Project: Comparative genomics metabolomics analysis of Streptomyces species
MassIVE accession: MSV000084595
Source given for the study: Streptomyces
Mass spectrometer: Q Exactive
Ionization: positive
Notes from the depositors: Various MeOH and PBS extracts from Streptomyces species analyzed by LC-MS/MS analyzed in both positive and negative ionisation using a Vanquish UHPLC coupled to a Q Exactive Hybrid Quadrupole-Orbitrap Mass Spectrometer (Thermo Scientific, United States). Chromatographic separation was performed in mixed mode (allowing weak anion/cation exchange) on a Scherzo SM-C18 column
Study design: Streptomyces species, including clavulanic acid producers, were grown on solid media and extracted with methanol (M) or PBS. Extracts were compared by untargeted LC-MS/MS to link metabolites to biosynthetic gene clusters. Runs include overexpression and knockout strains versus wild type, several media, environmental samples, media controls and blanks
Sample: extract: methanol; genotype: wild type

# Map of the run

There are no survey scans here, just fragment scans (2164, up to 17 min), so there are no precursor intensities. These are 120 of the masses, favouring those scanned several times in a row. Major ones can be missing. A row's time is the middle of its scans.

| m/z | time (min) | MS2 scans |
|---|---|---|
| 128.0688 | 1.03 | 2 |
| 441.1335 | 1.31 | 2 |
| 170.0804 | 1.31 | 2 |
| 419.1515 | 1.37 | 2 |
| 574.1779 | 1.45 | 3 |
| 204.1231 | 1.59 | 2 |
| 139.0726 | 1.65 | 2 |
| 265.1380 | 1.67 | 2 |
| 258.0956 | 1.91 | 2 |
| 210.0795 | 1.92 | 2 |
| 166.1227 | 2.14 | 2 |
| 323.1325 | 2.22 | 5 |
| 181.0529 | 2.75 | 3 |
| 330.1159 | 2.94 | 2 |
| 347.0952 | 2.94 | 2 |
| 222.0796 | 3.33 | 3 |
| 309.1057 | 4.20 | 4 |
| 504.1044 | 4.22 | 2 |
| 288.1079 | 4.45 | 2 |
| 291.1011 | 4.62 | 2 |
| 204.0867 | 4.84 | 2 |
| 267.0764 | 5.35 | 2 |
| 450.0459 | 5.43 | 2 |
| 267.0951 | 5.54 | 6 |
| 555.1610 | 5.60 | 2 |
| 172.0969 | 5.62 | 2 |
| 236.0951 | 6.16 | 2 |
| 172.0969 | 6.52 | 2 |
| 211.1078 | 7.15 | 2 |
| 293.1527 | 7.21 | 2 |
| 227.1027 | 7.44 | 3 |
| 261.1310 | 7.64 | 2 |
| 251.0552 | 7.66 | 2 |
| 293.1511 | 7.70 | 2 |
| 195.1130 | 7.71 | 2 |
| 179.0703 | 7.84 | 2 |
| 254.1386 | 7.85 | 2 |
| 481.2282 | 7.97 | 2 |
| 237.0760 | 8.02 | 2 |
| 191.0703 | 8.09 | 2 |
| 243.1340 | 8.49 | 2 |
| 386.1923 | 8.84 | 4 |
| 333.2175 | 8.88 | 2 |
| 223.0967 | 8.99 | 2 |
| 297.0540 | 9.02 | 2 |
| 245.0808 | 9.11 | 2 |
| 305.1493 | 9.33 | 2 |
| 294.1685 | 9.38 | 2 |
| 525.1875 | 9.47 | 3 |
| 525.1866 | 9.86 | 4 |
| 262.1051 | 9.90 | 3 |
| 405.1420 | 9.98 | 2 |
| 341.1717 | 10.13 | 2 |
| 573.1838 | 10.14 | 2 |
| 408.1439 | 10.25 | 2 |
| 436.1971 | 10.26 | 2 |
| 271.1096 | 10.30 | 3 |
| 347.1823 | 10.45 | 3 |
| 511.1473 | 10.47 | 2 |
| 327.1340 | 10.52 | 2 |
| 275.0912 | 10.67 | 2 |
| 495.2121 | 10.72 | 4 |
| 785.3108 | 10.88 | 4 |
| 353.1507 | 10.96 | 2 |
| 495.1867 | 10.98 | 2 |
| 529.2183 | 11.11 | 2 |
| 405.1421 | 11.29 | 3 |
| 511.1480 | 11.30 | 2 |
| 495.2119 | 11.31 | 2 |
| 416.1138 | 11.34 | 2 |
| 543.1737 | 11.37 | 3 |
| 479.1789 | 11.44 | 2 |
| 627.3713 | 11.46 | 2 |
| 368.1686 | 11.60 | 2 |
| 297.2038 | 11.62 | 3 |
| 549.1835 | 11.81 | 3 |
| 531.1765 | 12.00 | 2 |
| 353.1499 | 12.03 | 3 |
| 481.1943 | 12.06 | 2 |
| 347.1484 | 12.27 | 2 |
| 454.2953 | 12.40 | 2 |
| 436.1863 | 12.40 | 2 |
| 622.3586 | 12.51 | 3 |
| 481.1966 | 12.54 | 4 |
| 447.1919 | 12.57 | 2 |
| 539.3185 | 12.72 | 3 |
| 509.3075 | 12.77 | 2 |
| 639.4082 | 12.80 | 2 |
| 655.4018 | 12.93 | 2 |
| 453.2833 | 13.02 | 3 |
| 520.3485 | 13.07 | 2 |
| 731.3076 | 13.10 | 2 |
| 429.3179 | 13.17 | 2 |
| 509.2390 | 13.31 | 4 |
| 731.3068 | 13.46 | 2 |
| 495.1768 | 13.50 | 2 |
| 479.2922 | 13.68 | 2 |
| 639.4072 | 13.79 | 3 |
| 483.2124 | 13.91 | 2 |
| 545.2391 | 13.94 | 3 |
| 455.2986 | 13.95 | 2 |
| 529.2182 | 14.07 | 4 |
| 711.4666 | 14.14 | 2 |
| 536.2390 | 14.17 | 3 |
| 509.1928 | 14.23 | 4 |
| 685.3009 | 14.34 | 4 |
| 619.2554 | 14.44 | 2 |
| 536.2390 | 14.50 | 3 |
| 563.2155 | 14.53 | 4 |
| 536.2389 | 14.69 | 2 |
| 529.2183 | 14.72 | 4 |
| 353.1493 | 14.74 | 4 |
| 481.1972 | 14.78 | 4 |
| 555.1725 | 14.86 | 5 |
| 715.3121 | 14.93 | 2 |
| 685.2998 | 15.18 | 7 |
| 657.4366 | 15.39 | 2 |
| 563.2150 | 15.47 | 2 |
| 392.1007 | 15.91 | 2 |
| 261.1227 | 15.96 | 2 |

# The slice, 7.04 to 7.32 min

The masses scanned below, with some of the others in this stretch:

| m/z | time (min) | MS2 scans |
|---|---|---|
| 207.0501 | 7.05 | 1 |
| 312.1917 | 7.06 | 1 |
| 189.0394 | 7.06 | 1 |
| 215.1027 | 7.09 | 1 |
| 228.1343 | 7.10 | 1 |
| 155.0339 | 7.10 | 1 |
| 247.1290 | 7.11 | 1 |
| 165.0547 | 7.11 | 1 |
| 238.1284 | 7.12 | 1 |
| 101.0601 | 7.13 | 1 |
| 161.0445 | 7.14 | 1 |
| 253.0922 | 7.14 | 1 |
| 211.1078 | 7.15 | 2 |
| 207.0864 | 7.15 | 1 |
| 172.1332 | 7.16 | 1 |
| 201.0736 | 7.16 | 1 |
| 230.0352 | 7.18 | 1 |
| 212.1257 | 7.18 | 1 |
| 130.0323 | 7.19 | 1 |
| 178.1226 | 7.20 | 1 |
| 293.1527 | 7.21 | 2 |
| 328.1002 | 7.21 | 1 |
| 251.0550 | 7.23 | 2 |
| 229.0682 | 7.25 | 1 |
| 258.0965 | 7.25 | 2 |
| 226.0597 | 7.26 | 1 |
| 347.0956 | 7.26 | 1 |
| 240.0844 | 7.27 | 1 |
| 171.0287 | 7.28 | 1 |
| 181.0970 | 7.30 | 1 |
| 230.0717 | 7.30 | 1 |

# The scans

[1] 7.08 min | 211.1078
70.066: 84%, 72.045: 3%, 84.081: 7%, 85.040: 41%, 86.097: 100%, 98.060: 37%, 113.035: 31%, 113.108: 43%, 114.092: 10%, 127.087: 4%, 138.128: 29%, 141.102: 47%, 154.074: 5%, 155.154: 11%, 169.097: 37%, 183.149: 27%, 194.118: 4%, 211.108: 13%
The ion is C10H15N2O3+. (p = 0.99). Class: Carboxylic acids and derivatives.
Annotated peaks: 211.108 C10H15N2O3+ precursor; 169.097 C8H13N2O2+ (C2H2O lost); 141.102 C7H13N2O+ (C3H2O2 lost); 114.092 C6H12NO+ (C4H3NO2 lost); 113.108 C6H13N2+ (C4H2O3 lost); 113.035 C4H5N2O2+ (C6H10O lost); 98.060 C5H8NO+; 86.097 C5H12N+; 85.040 C3H5N2O+; 84.081 C5H10N+; 70.066 C4H8N+

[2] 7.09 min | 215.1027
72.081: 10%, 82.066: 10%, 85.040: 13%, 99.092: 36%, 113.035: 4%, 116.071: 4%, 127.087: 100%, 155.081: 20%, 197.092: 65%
Likely formula C9H14N2O4 ([M+H]+, ion C9H15N2O4+). (p = 0.99). Class: Carboxylic acids and derivatives.
Structure candidates for C9H14N2O4 [M+H]+, most likely first: 0.10 Cairomycin A, CC(C)C1NC(=O)C(CC(=O)O)NC1=O; 0.90 something else
Annotated peaks: 197.092 C9H13N2O3+ (H2O lost); 155.081 C7H11N2O2+ (C2H4O2 lost); 127.087 C6H11N2O+ (C3H4O3 lost); 116.071 C5H10NO2+ (C4H5NO2 lost); 113.035 C4H5N2O2+; 99.092 C5H11N2+; 85.040 C3H5N2O+; 82.066 C5H8N+; 72.081 C4H10N+

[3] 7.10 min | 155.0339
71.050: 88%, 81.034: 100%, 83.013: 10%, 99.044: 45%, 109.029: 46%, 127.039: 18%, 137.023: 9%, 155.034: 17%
[M+H]+, C7H6O4, O=C1C=C2C(=CCOC2O)O1, patulin [level 2] A positional isomer or stereoisomer could give the same spectrum. (Organoheterocyclic compounds > Pyrans).
Annotated peaks: 155.034 C7H7O4+ precursor; 137.023 C7H5O3+ (H2O lost); 127.039 C6H7O3+ (CO lost); 109.029 C6H5O2+ (CH2O2 lost); 99.044 C5H7O2+ (C2O2 lost); 83.013 C4H3O2+ (C3H4O2 lost); 81.034 C5H5O+ (C2H2O3 lost); 71.050 C4H7O+ (C3O3 lost)

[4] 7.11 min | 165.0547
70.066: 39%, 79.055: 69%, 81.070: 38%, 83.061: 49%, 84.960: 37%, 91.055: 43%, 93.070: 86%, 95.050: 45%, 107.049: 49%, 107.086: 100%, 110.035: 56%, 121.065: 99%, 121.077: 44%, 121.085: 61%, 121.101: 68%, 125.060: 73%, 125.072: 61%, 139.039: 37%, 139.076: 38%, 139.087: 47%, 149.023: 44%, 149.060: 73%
Mass differences fit CO2 to 121.065, C2H2O3 to 91.055, C3H2O3 to 79.055. Fragments with one fitting formula: 149.023 C8H5O3+, 139.039 C7H7O3+, 125.060 C7H9O2+, 121.065 C8H9O+, 110.035 C4H4N3O+, 107.049 C7H7O+, 95.050 C6H7O+, 93.070 C7H9+, 91.055 C7H7+, 83.061 C4H7N2+, 81.070 C6H9+, 79.055 C6H7+. Often a marker: 149.023 (phthalate), 91.055 (benzyl or tropylium); isomers are possible. No formula scored well. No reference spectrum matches.

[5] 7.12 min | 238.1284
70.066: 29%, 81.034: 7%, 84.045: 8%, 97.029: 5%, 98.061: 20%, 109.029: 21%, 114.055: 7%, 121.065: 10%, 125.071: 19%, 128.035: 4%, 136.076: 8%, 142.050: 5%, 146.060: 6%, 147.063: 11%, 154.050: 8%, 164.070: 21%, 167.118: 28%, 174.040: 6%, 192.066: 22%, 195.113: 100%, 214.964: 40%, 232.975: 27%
Best ion formula, uncertain: C9H20NO6+. Another ion of the same compound would help confirm this. Some main peaks are unassigned, so the spectrum may be mixed.

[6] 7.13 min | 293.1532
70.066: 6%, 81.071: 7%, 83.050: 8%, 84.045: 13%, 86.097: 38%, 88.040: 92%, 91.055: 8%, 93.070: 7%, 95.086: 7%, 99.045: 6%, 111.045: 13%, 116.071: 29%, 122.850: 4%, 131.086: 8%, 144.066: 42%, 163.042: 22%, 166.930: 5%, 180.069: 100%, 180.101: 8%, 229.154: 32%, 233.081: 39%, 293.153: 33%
Likely formula C12H24N2O4S ([M+H]+, ion C12H25N2O4S+). (p = 0.88). Class: Carboxylic acids and derivatives.
Annotated peaks: 293.153 C12H25N2O4S+ precursor; 180.069 C6H14NO3S+; 163.042 C6H11O3S+; 144.066 C6H10NO3+; 131.086 C10H11+; 116.071 C5H10NO2+; 111.045 C6H7O2+; 99.045 C5H7O2+; 95.086 C7H11+; 93.070 C7H9+; 91.055 C7H7+; 88.040 C3H6NO2+; 86.097 C5H12N+; 84.045 C4H6NO+; 83.050 C5H7O+; 81.071 C6H9+; 70.066 C4H8N+

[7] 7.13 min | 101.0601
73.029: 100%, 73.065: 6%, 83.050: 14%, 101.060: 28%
Likely formula C5H8O2 ([M+H]+, ion C5H9O2+). (p = 0.78).
Structure candidates for C5H8O2 [M+H]+, most likely first: 0.07 2(3H)-Furanone, dihydro-3-methyl-, (R)-, CC1CCOC1=O; 0.07 Gamma-Valerolactone, CC1CCC(=O)O1; 0.07 1,5-dioxaspiro[3.3]heptane, C1CC2(CCO2)O1; 0.07 2-ethenyloxetan-2-ol, C=CC1(O)CCO1; 0.06 Ethyl acrylate, C=CC(=O)OCC; 0.66 something else
Annotated peaks: 101.060 C5H9O2+ precursor; 83.050 C5H7O+ (H2O lost); 73.065 C4H9O+ (CO lost); 73.029 C3H5O2+ (C2H4 lost)

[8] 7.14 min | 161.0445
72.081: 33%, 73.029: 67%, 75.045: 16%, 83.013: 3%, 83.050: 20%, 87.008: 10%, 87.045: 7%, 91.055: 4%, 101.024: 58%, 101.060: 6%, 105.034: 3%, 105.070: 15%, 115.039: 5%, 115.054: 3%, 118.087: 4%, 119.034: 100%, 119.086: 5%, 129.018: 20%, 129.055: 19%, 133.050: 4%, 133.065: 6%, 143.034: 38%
Likely formula C6H8O5 ([M+H]+, ion C6H9O5+). (p = 0.87).
Annotated peaks: 143.034 C6H7O4+ (H2O lost); 133.050 C5H9O4+ (CO lost); 129.018 C5H5O4+ (CH4O lost); 119.034 C4H7O4+ (C2H2O lost); 115.039 C5H7O3+ (CH2O2 lost); 101.024 C4H5O3+ (C2H4O2 lost); 87.045 C4H7O2+ (C2H2O3 lost); 87.008 C3H3O3+ (C3H6O2 lost); 83.050 C5H7O+ (CH2O4 lost); 75.045 C3H7O2+ (C3H2O3 lost); 73.029 C3H5O2+ (C3H4O3 lost)

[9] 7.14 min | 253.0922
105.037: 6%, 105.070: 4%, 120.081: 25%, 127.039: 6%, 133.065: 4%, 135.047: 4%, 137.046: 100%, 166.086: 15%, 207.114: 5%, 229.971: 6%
Fragments with one fitting formula: 137.046 C5H5N4O+. No formula scored well. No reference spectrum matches.

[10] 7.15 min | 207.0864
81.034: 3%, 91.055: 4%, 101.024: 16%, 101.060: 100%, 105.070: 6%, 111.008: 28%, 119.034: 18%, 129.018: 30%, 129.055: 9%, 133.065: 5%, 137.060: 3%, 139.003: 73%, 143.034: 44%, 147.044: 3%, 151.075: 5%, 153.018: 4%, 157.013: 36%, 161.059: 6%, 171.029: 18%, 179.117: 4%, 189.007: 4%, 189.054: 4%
Likely formula C8H14O6 ([M+H]+, ion C8H15O6+). (p = 0.78).
Annotated peaks: 143.034 C6H7O4+; 129.055 C6H9O3+ (C2H6O3 lost); 129.018 C5H5O4+; 119.034 C4H7O4+ (C4H8O2 lost); 111.008 C5H3O3+; 101.060 C5H9O2+; 101.024 C4H5O3+

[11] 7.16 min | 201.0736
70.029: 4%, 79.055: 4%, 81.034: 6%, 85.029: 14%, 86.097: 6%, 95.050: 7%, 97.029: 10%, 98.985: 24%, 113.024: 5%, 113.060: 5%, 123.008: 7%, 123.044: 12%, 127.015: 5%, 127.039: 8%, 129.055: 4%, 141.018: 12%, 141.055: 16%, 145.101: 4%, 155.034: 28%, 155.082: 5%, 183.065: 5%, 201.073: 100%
Fragments with one fitting formula: 155.082 C7H11N2O2+, 141.018 C6H5O4+, 129.055 C6H9O3+, 127.039 C6H7O3+, 70.029 C3H4NO+. No formula scored well. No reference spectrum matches.

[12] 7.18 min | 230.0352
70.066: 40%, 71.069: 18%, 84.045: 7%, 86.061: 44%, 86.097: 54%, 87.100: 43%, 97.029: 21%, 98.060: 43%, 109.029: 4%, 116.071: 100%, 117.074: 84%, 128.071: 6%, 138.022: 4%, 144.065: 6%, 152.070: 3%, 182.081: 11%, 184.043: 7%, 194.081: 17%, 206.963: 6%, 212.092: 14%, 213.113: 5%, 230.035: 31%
Fragments with one fitting formula: 86.061 C4H8NO+. No formula scored well. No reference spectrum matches.

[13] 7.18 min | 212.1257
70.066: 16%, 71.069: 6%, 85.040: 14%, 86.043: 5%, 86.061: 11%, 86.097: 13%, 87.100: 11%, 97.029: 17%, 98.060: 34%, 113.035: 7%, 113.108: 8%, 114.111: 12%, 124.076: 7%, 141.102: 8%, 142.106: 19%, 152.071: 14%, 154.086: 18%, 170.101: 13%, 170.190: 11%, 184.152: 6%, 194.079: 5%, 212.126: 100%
The ion is C9H19NNaO3+. Another ion of the same compound would help confirm this.

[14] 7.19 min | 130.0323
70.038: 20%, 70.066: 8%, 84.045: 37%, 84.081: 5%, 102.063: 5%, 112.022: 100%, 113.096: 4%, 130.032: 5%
Likely formula C5H7NOS ([M+H]+, ion C5H8NOS+). (p = 0.86).
Annotated peaks: 130.032 C5H8NOS+ precursor; 112.022 C5H6NS+ (H2O lost); 84.045 C4H6NO+ (CH2S lost); 70.066 C4H8N+ (COS lost)

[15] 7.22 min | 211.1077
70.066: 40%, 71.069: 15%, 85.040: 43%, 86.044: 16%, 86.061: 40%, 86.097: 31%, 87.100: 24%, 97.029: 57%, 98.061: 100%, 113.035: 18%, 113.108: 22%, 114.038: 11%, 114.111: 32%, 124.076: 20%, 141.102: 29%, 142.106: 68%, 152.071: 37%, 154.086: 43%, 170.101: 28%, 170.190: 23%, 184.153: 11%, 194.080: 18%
Likely formula C10H14N2O3 ([M+H]+, ion C10H15N2O3+). (p = 0.81).
Annotated peaks: 154.086 C8H12NO2+ (C2H3NO lost); 152.071 C8H10NO2+ (C2H5NO lost); 141.102 C7H13N2O+ (C3H2O2 lost); 124.076 C7H10NO+ (C3H5NO2 lost); 113.108 C6H13N2+ (C4H2O3 lost); 113.035 C4H5N2O2+ (C6H10O lost); 98.061 C5H8NO+; 97.029 C5H5O2+; 86.097 C5H12N+; 86.061 C4H8NO+; 85.040 C3H5N2O+; 70.066 C4H8N+

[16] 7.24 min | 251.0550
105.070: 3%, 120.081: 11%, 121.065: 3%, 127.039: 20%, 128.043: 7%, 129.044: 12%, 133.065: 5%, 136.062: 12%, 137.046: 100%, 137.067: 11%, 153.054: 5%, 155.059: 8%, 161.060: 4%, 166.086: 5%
Fragments with one fitting formula: 137.046 C5H5N4O+, 136.062 C5H6N5+, 127.039 C6H7O3+. No formula scored well. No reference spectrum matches.

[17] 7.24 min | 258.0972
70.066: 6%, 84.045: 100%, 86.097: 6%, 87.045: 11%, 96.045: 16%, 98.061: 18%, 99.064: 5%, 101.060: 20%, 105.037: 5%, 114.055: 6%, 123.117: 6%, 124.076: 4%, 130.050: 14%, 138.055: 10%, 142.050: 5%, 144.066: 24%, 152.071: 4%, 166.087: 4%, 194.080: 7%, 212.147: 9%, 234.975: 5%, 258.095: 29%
Likely formula C11H15NO6 ([M+H]+, ion C11H16NO6+). (p = 0.83). Class: Carboxylic acids and derivatives.
Annotated peaks: 258.095 C11H16NO6+ precursor; 166.087 C9H12NO2+ (C2H4O4 lost); 152.071 C8H10NO2+; 144.066 C6H10NO3+; 142.050 C6H8NO3+; 138.055 C7H8NO2+; 130.050 C5H8NO3+; 124.076 C7H10NO+; 123.117 C9H15+; 114.055 C5H8NO2+; 101.060 C5H9O2+; 98.061 C5H8NO+; 96.045 C5H6NO+; 87.045 C4H7O2+; 86.097 C5H12N+; 84.045 C4H6NO+; 70.066 C4H8N+

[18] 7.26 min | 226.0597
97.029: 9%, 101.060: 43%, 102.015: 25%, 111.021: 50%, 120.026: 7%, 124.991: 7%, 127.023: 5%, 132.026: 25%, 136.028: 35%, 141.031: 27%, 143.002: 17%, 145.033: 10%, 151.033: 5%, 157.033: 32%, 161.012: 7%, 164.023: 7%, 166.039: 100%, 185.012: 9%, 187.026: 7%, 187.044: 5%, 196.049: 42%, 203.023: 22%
Mass differences fit CH2O to 196.049, C2H4O2 to 166.039. Fragments with one fitting formula: 97.029 C5H5O2+. No formula scored well. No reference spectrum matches.

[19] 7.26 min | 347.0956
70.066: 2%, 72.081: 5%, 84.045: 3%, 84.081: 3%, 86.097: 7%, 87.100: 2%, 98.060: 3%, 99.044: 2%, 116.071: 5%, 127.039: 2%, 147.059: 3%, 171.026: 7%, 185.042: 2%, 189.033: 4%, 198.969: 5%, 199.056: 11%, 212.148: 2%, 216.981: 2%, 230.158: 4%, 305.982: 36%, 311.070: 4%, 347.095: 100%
Fragments with one fitting formula: 127.039 C6H7O3+, 116.071 C5H10NO2+, 99.044 C5H7O2+, 98.060 C5H8NO+, 86.097 C5H12N+, 84.081 C5H10N+, 84.045 C4H6NO+. Often a marker: 86.097 (leucine or isoleucine immonium); isomers are possible. No formula scored well. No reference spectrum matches.

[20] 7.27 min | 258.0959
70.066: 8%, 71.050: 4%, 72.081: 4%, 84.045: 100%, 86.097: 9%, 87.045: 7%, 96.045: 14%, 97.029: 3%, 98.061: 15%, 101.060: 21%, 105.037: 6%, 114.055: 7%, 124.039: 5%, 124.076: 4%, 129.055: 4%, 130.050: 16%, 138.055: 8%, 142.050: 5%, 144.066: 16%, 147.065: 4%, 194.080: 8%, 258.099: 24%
Fragments with one fitting formula: 144.066 C6H10NO3+, 130.050 C5H8NO3+, 114.055 C5H8NO2+, 101.060 C5H9O2+, 98.061 C5H8NO+, 96.045 C5H6NO+, 87.045 C4H7O2+, 86.097 C5H12N+, 84.045 C4H6NO+. Often a marker: 84.045 (glutamate or glutamine fragment); isomers are possible. No formula scored well. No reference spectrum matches.

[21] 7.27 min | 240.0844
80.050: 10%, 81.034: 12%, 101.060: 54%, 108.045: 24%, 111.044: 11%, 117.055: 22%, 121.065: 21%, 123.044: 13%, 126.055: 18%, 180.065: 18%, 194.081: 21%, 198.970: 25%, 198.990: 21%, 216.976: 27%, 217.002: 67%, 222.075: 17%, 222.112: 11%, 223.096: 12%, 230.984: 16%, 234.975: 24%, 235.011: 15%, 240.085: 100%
Best ion formula, uncertain: C9H15NNaO5+. Another ion of the same compound would help confirm this.

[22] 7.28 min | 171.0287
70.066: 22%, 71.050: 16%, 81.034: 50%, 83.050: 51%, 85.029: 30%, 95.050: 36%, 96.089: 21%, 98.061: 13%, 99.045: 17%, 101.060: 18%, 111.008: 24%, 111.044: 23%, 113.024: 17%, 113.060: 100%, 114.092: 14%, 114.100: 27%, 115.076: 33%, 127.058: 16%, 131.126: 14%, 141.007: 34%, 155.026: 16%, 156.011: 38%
Mass differences fit C2H4O2 to 111.008, C3H2O3 to 85.029. Fragments with one fitting formula: 113.024 C5H5O3+, 111.044 C6H7O2+, 111.008 C5H3O3+, 99.045 C5H7O2+, 95.050 C6H7O+, 85.029 C4H5O2+, 83.050 C5H7O+, 81.034 C5H5O+. No formula scored well. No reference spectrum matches.

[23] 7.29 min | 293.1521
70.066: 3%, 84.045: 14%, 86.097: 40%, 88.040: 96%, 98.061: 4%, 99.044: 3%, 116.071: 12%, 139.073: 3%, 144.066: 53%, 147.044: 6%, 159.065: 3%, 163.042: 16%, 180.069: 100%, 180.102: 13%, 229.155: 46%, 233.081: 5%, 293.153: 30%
Likely formula C12H24N2O4S ([M+H]+, ion C12H25N2O4S+). (p = 0.89). Class: Carboxylic acids and derivatives.
Annotated peaks: 293.153 C12H25N2O4S+ precursor; 229.155 C11H21N2O3+ (CH4OS lost); 180.102 C10H14NO2+; 180.069 C6H14NO3S+; 163.042 C6H11O3S+; 147.044 C9H7O2+; 144.066 C6H10NO3+; 116.071 C5H10NO2+; 98.061 C5H8NO+; 88.040 C3H6NO2+; 86.097 C5H12N+; 84.045 C4H6NO+

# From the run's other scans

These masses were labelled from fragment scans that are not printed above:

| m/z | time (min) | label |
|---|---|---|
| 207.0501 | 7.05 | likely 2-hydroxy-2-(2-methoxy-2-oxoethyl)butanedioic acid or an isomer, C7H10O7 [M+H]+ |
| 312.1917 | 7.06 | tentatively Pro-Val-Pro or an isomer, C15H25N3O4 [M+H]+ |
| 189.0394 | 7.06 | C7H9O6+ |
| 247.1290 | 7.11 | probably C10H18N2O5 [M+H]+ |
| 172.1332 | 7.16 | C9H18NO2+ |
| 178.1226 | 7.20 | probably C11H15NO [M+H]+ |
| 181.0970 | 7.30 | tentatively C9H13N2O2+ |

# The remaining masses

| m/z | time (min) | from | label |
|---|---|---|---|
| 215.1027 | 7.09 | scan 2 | probably C9H14N2O4 [M+H]+ |
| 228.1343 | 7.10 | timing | probably [M+NH4]+ of the molecule that gives 211.1078 (C10H14N2O3) |
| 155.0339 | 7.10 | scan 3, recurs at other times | putatively patulin, C7H6O4 [M+H]+ (perhaps background, or a peak's tail) |
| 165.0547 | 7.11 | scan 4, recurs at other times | not assigned (perhaps background, or a peak's tail) |
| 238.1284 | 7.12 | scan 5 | tentatively C9H20NO6+ (the spectrum may be mixed) |
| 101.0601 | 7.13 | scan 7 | probably C5H8O2 [M+H]+ |
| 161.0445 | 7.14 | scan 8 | probably C6H8O5 [M+H]+ |
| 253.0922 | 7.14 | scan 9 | not assigned |
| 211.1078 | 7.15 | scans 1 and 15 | probably C10H14N2O3 [M+H]+ |
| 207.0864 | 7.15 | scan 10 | probably C8H14O6 [M+H]+ |
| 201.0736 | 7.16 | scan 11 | not assigned |
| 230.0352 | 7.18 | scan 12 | not assigned |
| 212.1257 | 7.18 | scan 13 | probably C9H19NNaO3+ |
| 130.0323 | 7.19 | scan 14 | probably C5H7NOS [M+H]+ |
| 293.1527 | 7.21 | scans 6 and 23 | probably C12H24N2O4S [M+H]+ |
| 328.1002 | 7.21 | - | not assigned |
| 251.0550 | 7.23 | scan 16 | not assigned |
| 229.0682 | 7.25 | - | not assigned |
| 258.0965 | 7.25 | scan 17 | probably C11H15NO6 [M+H]+ |
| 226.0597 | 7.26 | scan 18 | not assigned |
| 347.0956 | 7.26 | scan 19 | not assigned |
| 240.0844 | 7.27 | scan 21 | tentatively C9H15NNaO5+ |
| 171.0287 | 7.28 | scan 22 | not assigned |
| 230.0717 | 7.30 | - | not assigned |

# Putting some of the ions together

- At 7.15 min, 2 masses probably come from one molecule, C10H14N2O3: 211.1078 [M+H]+ and 228.1343 [M+NH4]+.